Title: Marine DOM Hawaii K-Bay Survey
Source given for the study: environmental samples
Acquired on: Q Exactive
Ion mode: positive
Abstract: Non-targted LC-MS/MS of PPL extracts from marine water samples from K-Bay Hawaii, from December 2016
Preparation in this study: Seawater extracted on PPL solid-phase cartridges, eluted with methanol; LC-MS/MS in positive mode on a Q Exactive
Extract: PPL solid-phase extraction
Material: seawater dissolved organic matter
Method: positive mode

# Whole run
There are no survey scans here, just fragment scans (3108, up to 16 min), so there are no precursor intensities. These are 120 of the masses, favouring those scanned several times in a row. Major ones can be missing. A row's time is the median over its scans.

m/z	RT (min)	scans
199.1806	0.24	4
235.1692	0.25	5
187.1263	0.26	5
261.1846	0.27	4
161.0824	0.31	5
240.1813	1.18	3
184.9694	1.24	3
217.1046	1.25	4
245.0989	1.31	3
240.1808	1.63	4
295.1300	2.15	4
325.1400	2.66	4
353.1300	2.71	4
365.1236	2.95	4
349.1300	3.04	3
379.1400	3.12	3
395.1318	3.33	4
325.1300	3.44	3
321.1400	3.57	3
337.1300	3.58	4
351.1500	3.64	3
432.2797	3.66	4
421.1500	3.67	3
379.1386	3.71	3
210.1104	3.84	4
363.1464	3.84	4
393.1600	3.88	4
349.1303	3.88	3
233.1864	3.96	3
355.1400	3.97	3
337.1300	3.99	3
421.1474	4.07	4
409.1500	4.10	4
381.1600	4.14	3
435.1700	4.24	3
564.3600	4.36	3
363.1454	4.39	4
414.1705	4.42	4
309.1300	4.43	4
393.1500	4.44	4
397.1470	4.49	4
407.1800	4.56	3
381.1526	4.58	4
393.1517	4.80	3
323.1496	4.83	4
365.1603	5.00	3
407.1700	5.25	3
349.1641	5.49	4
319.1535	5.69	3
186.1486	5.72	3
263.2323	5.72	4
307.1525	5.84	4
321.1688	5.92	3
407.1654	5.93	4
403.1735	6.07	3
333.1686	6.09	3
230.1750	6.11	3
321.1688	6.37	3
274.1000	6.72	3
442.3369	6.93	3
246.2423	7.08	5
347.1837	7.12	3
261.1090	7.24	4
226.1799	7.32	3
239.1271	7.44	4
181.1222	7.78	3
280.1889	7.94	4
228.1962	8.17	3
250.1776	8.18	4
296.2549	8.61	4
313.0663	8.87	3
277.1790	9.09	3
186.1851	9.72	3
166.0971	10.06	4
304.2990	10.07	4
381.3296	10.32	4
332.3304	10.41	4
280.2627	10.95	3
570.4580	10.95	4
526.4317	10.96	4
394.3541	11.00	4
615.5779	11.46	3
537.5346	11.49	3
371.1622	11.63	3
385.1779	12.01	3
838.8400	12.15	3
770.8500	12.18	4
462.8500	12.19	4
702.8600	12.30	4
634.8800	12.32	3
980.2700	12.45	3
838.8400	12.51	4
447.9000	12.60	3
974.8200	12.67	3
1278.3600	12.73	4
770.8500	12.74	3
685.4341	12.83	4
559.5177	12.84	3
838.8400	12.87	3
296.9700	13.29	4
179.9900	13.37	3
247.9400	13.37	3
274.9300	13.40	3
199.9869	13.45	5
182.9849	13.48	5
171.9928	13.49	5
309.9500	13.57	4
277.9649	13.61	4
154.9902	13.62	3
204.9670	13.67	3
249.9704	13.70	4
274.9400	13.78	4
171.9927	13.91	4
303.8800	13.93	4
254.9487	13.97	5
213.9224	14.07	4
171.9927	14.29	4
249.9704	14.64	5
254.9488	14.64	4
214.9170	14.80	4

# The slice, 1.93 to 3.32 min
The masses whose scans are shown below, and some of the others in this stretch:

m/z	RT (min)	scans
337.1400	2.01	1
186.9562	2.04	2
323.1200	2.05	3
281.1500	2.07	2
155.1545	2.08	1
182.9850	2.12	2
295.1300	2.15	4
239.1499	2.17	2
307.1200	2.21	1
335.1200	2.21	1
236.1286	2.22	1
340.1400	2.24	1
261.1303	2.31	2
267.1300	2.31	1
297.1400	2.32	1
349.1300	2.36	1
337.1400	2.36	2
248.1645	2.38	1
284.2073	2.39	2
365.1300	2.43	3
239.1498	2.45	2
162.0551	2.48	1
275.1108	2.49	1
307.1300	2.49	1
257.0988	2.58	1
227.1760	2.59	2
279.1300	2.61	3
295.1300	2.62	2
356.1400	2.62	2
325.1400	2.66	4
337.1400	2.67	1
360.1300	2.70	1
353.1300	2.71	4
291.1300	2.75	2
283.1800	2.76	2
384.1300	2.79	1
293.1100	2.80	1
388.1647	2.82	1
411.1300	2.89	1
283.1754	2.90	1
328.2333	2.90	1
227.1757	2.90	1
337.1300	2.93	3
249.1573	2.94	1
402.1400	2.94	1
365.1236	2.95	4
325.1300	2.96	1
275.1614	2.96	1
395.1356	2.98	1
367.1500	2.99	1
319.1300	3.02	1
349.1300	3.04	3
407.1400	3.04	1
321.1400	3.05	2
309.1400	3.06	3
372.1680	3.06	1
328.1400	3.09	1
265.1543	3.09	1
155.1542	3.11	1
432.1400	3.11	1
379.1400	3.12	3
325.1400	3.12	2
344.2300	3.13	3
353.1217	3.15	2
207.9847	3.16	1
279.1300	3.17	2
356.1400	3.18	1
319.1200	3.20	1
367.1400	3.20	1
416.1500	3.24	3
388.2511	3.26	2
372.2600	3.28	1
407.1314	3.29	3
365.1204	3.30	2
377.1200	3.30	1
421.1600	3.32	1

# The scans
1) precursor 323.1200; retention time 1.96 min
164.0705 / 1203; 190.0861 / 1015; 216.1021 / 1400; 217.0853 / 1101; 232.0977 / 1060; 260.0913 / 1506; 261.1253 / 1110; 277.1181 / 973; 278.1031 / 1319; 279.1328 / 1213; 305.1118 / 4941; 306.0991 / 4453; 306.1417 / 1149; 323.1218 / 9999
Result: No formula scored well. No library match.

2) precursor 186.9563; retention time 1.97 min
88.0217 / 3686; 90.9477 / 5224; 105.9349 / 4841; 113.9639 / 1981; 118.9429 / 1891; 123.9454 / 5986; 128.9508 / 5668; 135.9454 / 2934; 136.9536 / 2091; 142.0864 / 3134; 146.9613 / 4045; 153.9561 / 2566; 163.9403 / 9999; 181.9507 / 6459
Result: Likely inorganic or metal-containing ion.

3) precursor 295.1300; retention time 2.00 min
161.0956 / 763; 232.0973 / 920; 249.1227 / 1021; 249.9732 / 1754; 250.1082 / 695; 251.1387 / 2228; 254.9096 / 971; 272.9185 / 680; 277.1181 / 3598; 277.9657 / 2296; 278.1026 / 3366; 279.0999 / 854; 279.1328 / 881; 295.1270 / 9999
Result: Tentative composition C14H19N2O5+. A better scan would help confirm this.
Assigned peaks:
  295.1270 precursor
  278.1026 C14H16NO5+ loss of NH3
  277.1181 C14H17N2O4+ loss of H2O
  251.1387 C13H19N2O3+ loss of CO2
  250.1082 C13H16NO4+ loss of CH3NO
  249.1227 C13H17N2O3+ loss of CH2O2
  232.0973 C13H14NO3+ loss of CH5NO2
  161.0956 C11H13O+ loss of C3H6N2O4

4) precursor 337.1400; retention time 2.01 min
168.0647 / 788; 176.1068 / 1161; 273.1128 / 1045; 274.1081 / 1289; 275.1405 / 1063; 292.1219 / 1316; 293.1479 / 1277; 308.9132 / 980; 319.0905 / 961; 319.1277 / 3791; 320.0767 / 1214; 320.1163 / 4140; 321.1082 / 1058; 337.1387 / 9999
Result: Tentative composition C16H21N2O6+. A better scan would help confirm this.
Assigned peaks:
  337.1387 precursor
  321.1082 C15H17N2O6+ loss of CH4
  319.1277 C16H19N2O5+ loss of H2O
  293.1479 C15H21N2O4+ loss of CO2
  275.1405 C15H19N2O3+ loss of CH2O3
  274.1081 C15H16NO4+ loss of CH5NO2
  176.1068 C11H14NO+ loss of C5H7NO5
  168.0647 C8H10NO3+ loss of C8H11NO3

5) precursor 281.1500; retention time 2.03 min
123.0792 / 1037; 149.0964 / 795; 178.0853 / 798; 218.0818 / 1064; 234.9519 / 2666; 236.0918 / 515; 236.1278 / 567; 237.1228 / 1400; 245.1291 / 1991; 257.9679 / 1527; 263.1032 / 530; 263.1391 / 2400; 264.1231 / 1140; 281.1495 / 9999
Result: Tentative composition C14H21N2O4+. A better scan would help confirm this.
Assigned peaks:
  281.1495 precursor
  264.1231 C14H18NO4+ loss of NH3
  263.1391 C14H19N2O3+ loss of H2O
  245.1291 C14H17N2O2+ loss of 2 H2O
  237.1228 C12H17N2O3+ loss of C2H4O
  236.1278 C13H18NO3+ loss of CH3NO
  236.0918 C12H14NO4+ loss of C2H7N
  218.0818 C12H12NO3+
  178.0853 C10H12NO2+ loss of C4H9NO2
  149.0964 C10H13O+ loss of C4H8N2O3

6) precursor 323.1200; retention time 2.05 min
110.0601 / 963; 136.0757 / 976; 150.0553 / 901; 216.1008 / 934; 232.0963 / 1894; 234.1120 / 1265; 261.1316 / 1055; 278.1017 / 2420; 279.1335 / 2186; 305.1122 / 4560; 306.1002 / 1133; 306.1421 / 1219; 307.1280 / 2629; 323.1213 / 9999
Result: Ranked ion formulas (unconfirmed): C13H20N2NaO6+, score 0.26. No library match.

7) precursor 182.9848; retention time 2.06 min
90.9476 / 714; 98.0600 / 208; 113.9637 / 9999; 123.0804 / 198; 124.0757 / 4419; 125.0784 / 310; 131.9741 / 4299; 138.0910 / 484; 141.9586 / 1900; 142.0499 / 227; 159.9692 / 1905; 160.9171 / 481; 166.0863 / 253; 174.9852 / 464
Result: Likely inorganic or metal-containing ion.

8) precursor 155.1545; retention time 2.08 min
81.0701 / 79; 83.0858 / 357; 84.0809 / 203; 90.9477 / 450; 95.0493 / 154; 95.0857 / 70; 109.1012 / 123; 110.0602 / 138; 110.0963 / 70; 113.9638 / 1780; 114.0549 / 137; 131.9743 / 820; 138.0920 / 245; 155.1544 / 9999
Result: Low-mass fragments fit 109.1012 C8H13+, 84.0809 C5H10N+, 83.0858 C6H11+. No formula scored well. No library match.

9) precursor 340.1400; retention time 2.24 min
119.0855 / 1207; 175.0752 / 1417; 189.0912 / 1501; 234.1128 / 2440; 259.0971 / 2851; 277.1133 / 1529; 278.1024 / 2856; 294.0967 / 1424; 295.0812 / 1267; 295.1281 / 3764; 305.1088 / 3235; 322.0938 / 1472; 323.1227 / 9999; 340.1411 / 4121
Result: Composition C16H22NO7+; not identified further.
Assigned peaks:
  340.1411 precursor
  295.0812 C14H15O7+ loss of C2H7N
  294.0967 C14H16NO6+ loss of C2H6O
  278.1024 C14H16NO5+ loss of C2H6O2
  259.0971 C15H15O4+
  234.1128 C13H16NO3+ loss of C3H6O4
  189.0912 C12H13O2+ loss of C4H9NO5
  175.0752 C11H11O2+ loss of C5H11NO5
  119.0855 C9H11+

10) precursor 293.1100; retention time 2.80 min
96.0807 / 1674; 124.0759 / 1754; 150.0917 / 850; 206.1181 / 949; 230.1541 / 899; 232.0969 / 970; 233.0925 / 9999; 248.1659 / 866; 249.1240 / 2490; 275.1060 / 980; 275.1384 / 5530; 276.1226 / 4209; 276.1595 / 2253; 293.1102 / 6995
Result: Low-mass fragments fit 150.0917 C9H12NO+, 96.0807 C6H10N+. No formula scored well. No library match.

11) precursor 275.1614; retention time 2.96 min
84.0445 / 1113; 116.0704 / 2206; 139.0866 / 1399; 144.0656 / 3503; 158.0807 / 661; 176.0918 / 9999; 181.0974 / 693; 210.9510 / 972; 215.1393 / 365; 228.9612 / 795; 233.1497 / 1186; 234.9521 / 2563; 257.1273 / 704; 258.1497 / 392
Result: Low-mass fragments fit 144.0656 C6H10NO3+, 116.0704 C5H10NO2+, 84.0445 C4H6NO+. No formula scored well. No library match.

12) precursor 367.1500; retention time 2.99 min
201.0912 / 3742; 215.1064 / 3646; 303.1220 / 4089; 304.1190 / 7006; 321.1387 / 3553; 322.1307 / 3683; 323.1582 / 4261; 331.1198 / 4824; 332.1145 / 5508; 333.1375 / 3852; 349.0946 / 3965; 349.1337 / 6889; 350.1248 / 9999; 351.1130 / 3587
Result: Tentative composition C17H23N2O7+. A better scan would help confirm this.
Assigned peaks:
  350.1248 C17H20NO7+ loss of NH3
  332.1145 C17H18NO6+ loss of H2O + NH3
  323.1582 C16H23N2O5+ loss of CO2
  322.1307 C16H20NO6+ loss of CH3NO
  304.1190 C16H18NO5+ loss of CH5NO2
  215.1064 C14H15O2+ loss of C3H8N2O5
  201.0912 C13H13O2+ loss of C4H10N2O5
Possible structures for C17H22N2O7 [M+H]+ (probability):
  Tryptophan 2-C-mannoside, NC(Cc1c(C2OC(CO)C(O)C(O)C2O)[nH]c2ccccc12)C(=O)O (12%)
  other (88%)

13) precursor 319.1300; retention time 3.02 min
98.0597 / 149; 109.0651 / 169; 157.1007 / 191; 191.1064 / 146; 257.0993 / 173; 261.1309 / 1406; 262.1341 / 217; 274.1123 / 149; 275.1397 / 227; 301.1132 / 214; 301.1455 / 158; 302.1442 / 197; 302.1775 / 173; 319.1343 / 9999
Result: Mass differences fit CO2 to 275.1397. Low-mass fragments fit 157.1007 C12H13+, 109.0651 C7H9O+. No formula scored well. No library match.

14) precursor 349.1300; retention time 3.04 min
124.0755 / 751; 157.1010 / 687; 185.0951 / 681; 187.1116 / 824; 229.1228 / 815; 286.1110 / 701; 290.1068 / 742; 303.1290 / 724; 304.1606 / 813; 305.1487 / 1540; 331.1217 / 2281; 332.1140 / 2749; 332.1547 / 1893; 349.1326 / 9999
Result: Tentative composition C18H21O7+. Possibly formed in the source.

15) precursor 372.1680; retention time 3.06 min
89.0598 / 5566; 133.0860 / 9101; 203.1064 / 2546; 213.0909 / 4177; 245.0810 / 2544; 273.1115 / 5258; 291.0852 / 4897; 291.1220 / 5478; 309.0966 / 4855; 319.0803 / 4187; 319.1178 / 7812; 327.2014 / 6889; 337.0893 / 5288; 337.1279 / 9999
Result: Low-mass fragments fit 89.0598 C4H9O2+. Often a marker: 89.0598 (polyethylene glycol unit); isomers are possible. No formula scored well. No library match.

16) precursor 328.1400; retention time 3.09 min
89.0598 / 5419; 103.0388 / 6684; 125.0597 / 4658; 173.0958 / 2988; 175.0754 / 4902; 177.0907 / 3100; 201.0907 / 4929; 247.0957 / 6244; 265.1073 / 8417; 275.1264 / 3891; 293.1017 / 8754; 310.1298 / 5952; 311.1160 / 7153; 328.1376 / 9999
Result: Tentative composition C15H22NO7+.
Assigned peaks:
  328.1376 precursor
  310.1298 C15H20NO6+ loss of H2O
  293.1017 C15H17O6+ loss of H2O + NH3
  265.1073 C14H17O5+ loss of CH5NO2
  247.0957 C14H15O4+
  201.0907 C13H13O2+
  177.0907 C11H13O2+ loss of C4H9NO5
  175.0754 C11H11O2+ loss of C4H11NO5
  173.0958 C12H13O+ loss of C3H9NO6
  125.0597 C7H9O2+
  103.0388 C4H7O3+
  89.0598 C4H9O2+

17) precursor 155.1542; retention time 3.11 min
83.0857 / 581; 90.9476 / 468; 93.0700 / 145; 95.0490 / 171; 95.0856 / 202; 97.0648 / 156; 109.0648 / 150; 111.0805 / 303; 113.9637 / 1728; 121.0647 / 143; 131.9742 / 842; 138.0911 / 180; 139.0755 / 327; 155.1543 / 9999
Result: Low-mass fragments fit 95.0856 C7H11+, 83.0857 C6H11+. No formula scored well. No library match.

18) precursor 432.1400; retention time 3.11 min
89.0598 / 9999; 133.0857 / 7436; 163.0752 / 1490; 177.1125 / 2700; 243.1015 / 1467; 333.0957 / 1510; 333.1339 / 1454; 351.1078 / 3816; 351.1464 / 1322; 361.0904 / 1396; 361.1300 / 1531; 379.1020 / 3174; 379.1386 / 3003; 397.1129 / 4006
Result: Low-mass fragments fit 89.0598 C4H9O2+. Often a marker: 89.0598 (polyethylene glycol unit); isomers are possible. No formula scored well. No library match.

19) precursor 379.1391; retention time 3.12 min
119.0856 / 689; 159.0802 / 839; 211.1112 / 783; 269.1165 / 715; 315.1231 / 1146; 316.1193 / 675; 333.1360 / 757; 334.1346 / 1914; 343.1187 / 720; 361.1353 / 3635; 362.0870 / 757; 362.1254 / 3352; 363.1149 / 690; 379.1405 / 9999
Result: Mass differences fit 2 H2O to 343.1187, CH2O2 + H2O to 315.1231. Low-mass fragments fit 119.0856 C9H11+. No formula scored well. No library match.

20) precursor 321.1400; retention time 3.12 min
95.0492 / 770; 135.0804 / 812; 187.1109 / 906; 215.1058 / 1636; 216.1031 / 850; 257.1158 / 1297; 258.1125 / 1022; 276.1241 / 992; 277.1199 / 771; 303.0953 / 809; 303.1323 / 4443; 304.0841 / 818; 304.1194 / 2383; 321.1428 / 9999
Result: No formula scored well. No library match.

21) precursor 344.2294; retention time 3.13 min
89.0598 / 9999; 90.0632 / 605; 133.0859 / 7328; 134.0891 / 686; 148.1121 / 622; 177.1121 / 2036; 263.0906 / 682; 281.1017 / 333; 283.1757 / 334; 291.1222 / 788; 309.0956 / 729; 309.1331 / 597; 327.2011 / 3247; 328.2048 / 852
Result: [M+NH4]+ of C14H30O8; probably heptaethylene glycol, OCCOCCOCCOCCOCCOCCOCCO or a near isomer.
Assigned peaks:
  327.2011 C14H31O8+ loss of NH3
  177.1121 C8H17O4+
  133.0859 C6H13O3+
  89.0598 C4H9O2+
Possible structures for C14H30O8 [M+NH4]+ (probability):
  heptaethylene glycol, OCCOCCOCCOCCOCCOCCOCCO (14%)
  other (86%)

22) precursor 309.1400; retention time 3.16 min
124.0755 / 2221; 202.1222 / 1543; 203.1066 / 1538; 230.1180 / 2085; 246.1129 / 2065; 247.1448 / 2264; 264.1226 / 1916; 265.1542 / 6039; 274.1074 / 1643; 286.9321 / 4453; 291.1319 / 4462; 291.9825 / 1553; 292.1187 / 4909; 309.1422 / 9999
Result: No formula scored well. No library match.

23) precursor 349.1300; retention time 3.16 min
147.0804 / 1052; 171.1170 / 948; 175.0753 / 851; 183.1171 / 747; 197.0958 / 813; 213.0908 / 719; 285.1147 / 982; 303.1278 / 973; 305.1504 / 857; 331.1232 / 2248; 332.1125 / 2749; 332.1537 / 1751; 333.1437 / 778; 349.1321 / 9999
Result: Tentative composition C18H21O7+. Possibly formed in the source.

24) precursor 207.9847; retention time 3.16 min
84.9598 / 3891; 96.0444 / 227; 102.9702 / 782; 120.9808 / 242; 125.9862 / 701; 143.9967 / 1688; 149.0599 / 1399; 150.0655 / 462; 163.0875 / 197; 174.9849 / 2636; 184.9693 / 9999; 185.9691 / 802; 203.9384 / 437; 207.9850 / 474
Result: Likely inorganic or metal-containing ion.

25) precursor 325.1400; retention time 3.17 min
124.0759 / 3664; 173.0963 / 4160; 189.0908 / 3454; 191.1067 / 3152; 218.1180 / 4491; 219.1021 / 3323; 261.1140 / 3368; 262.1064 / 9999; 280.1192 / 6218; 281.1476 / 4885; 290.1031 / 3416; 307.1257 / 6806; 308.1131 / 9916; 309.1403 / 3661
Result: Reads as calcium adduct ion (CaC12H26N2O4Na+).

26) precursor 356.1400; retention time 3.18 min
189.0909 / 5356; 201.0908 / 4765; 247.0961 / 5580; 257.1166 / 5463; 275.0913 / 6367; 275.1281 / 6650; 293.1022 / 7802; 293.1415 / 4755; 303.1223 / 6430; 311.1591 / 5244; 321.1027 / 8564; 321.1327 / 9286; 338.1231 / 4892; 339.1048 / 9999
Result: Mass differences fit H2O + NH3 to 321.1027. No formula scored well. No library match.

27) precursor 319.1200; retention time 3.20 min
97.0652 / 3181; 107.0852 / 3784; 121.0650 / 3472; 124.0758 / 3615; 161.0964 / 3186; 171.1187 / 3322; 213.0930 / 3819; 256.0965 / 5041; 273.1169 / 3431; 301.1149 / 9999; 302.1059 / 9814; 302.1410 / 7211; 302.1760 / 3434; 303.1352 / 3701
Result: Low-mass fragments fit 107.0852 C8H11+, 97.0652 C6H9O+. No formula scored well. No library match.

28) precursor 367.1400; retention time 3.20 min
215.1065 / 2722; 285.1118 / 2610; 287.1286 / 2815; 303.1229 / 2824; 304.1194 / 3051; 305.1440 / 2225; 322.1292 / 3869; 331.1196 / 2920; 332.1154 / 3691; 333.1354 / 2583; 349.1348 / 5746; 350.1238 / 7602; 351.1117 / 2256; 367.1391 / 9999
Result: Reads as calcium adduct ion (CaC15H28O6Na+).

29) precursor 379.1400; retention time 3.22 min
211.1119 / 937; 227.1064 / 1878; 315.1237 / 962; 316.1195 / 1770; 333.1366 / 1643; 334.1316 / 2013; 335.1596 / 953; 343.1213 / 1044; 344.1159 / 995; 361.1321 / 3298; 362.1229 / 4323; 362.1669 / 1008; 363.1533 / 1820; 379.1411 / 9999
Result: Mass differences fit CH2O2 to 333.1366, CH2O2 + H2O to 315.1237. No formula scored well. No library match.

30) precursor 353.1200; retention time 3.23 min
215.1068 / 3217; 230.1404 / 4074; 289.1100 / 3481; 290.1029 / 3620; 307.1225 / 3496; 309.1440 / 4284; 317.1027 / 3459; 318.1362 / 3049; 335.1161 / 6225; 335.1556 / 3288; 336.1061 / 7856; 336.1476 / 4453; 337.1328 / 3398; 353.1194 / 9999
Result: No formula scored well. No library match.

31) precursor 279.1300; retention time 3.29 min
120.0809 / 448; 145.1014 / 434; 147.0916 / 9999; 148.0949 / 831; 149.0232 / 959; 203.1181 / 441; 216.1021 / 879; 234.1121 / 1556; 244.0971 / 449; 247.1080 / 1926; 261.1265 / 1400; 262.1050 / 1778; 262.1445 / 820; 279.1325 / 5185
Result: Mass differences fit NH3 to 262.1050. Ranked ion formulas (unconfirmed): C9H19N4O6+, score 0.18. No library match.

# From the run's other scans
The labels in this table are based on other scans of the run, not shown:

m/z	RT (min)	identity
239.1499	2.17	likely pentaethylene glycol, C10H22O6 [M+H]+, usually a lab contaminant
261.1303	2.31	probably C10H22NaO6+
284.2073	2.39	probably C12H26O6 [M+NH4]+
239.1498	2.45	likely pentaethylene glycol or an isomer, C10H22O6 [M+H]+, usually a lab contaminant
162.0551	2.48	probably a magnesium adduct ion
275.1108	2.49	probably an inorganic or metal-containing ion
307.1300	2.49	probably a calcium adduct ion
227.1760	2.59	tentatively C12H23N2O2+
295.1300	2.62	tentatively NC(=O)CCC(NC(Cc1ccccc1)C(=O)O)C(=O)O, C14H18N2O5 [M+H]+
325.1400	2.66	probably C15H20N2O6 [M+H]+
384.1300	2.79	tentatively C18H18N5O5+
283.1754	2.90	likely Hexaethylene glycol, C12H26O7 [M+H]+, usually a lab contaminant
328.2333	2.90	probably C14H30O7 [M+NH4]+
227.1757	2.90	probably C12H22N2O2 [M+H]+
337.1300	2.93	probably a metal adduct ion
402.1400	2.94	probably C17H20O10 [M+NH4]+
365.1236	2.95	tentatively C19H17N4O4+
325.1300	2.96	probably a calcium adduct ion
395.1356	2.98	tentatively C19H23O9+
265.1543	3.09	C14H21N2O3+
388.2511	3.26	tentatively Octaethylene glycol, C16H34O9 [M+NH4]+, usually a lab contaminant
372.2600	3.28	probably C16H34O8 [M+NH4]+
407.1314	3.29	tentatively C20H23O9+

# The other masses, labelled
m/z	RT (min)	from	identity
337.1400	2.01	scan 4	tentatively C16H21N2O6+
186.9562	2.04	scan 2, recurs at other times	probably an inorganic or metal-containing ion (perhaps background, or a peak's tail)
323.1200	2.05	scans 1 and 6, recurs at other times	not assigned (perhaps background, or a peak's tail)
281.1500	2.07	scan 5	tentatively C14H21N2O4+
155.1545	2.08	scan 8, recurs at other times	not assigned (perhaps background, or a peak's tail)
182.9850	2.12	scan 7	probably an inorganic or metal-containing ion
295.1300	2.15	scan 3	tentatively C14H19N2O5+
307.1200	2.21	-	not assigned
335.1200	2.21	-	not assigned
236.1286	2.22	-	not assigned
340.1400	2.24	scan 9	C16H22NO7+
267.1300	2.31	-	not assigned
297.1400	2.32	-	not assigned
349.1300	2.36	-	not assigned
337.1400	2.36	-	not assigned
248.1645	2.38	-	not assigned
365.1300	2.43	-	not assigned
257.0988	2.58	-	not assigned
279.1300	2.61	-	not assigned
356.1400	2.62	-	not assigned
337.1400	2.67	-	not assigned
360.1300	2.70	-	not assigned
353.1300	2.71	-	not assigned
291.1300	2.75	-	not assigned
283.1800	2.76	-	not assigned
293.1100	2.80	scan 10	not assigned
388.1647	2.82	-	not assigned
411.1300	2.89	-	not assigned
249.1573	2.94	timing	probably [M+Na]+ of the molecule that gives 227.1757 (C12H22N2O2)
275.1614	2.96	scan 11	not assigned
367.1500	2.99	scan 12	tentatively C17H23N2O7+
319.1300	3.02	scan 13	not assigned
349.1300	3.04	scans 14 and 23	tentatively C18H21O7+
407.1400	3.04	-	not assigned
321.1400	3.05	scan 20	not assigned
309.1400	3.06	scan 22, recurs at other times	not assigned (perhaps background, or a peak's tail)
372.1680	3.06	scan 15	not assigned
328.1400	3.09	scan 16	tentatively C15H22NO7+
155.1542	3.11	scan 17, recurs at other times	not assigned (perhaps background, or a peak's tail)
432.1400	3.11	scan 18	not assigned
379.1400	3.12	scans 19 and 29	not assigned
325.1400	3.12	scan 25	probably a calcium adduct ion
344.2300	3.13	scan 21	likely heptaethylene glycol or an isomer, C14H30O8 [M+NH4]+, usually a lab contaminant
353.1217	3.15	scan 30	not assigned
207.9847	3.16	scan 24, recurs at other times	probably an inorganic or metal-containing ion (perhaps background, or a peak's tail)
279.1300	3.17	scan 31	not assigned
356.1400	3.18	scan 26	not assigned
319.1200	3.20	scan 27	not assigned
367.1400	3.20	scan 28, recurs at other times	probably a calcium adduct ion (perhaps background, or a peak's tail)
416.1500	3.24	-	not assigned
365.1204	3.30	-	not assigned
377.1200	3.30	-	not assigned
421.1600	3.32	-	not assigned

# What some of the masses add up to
- At 2.90 min, 2 masses probably come from one molecule, C12H22N2O2: 227.1757 [M+H]+ and 249.1573 [M+Na]+.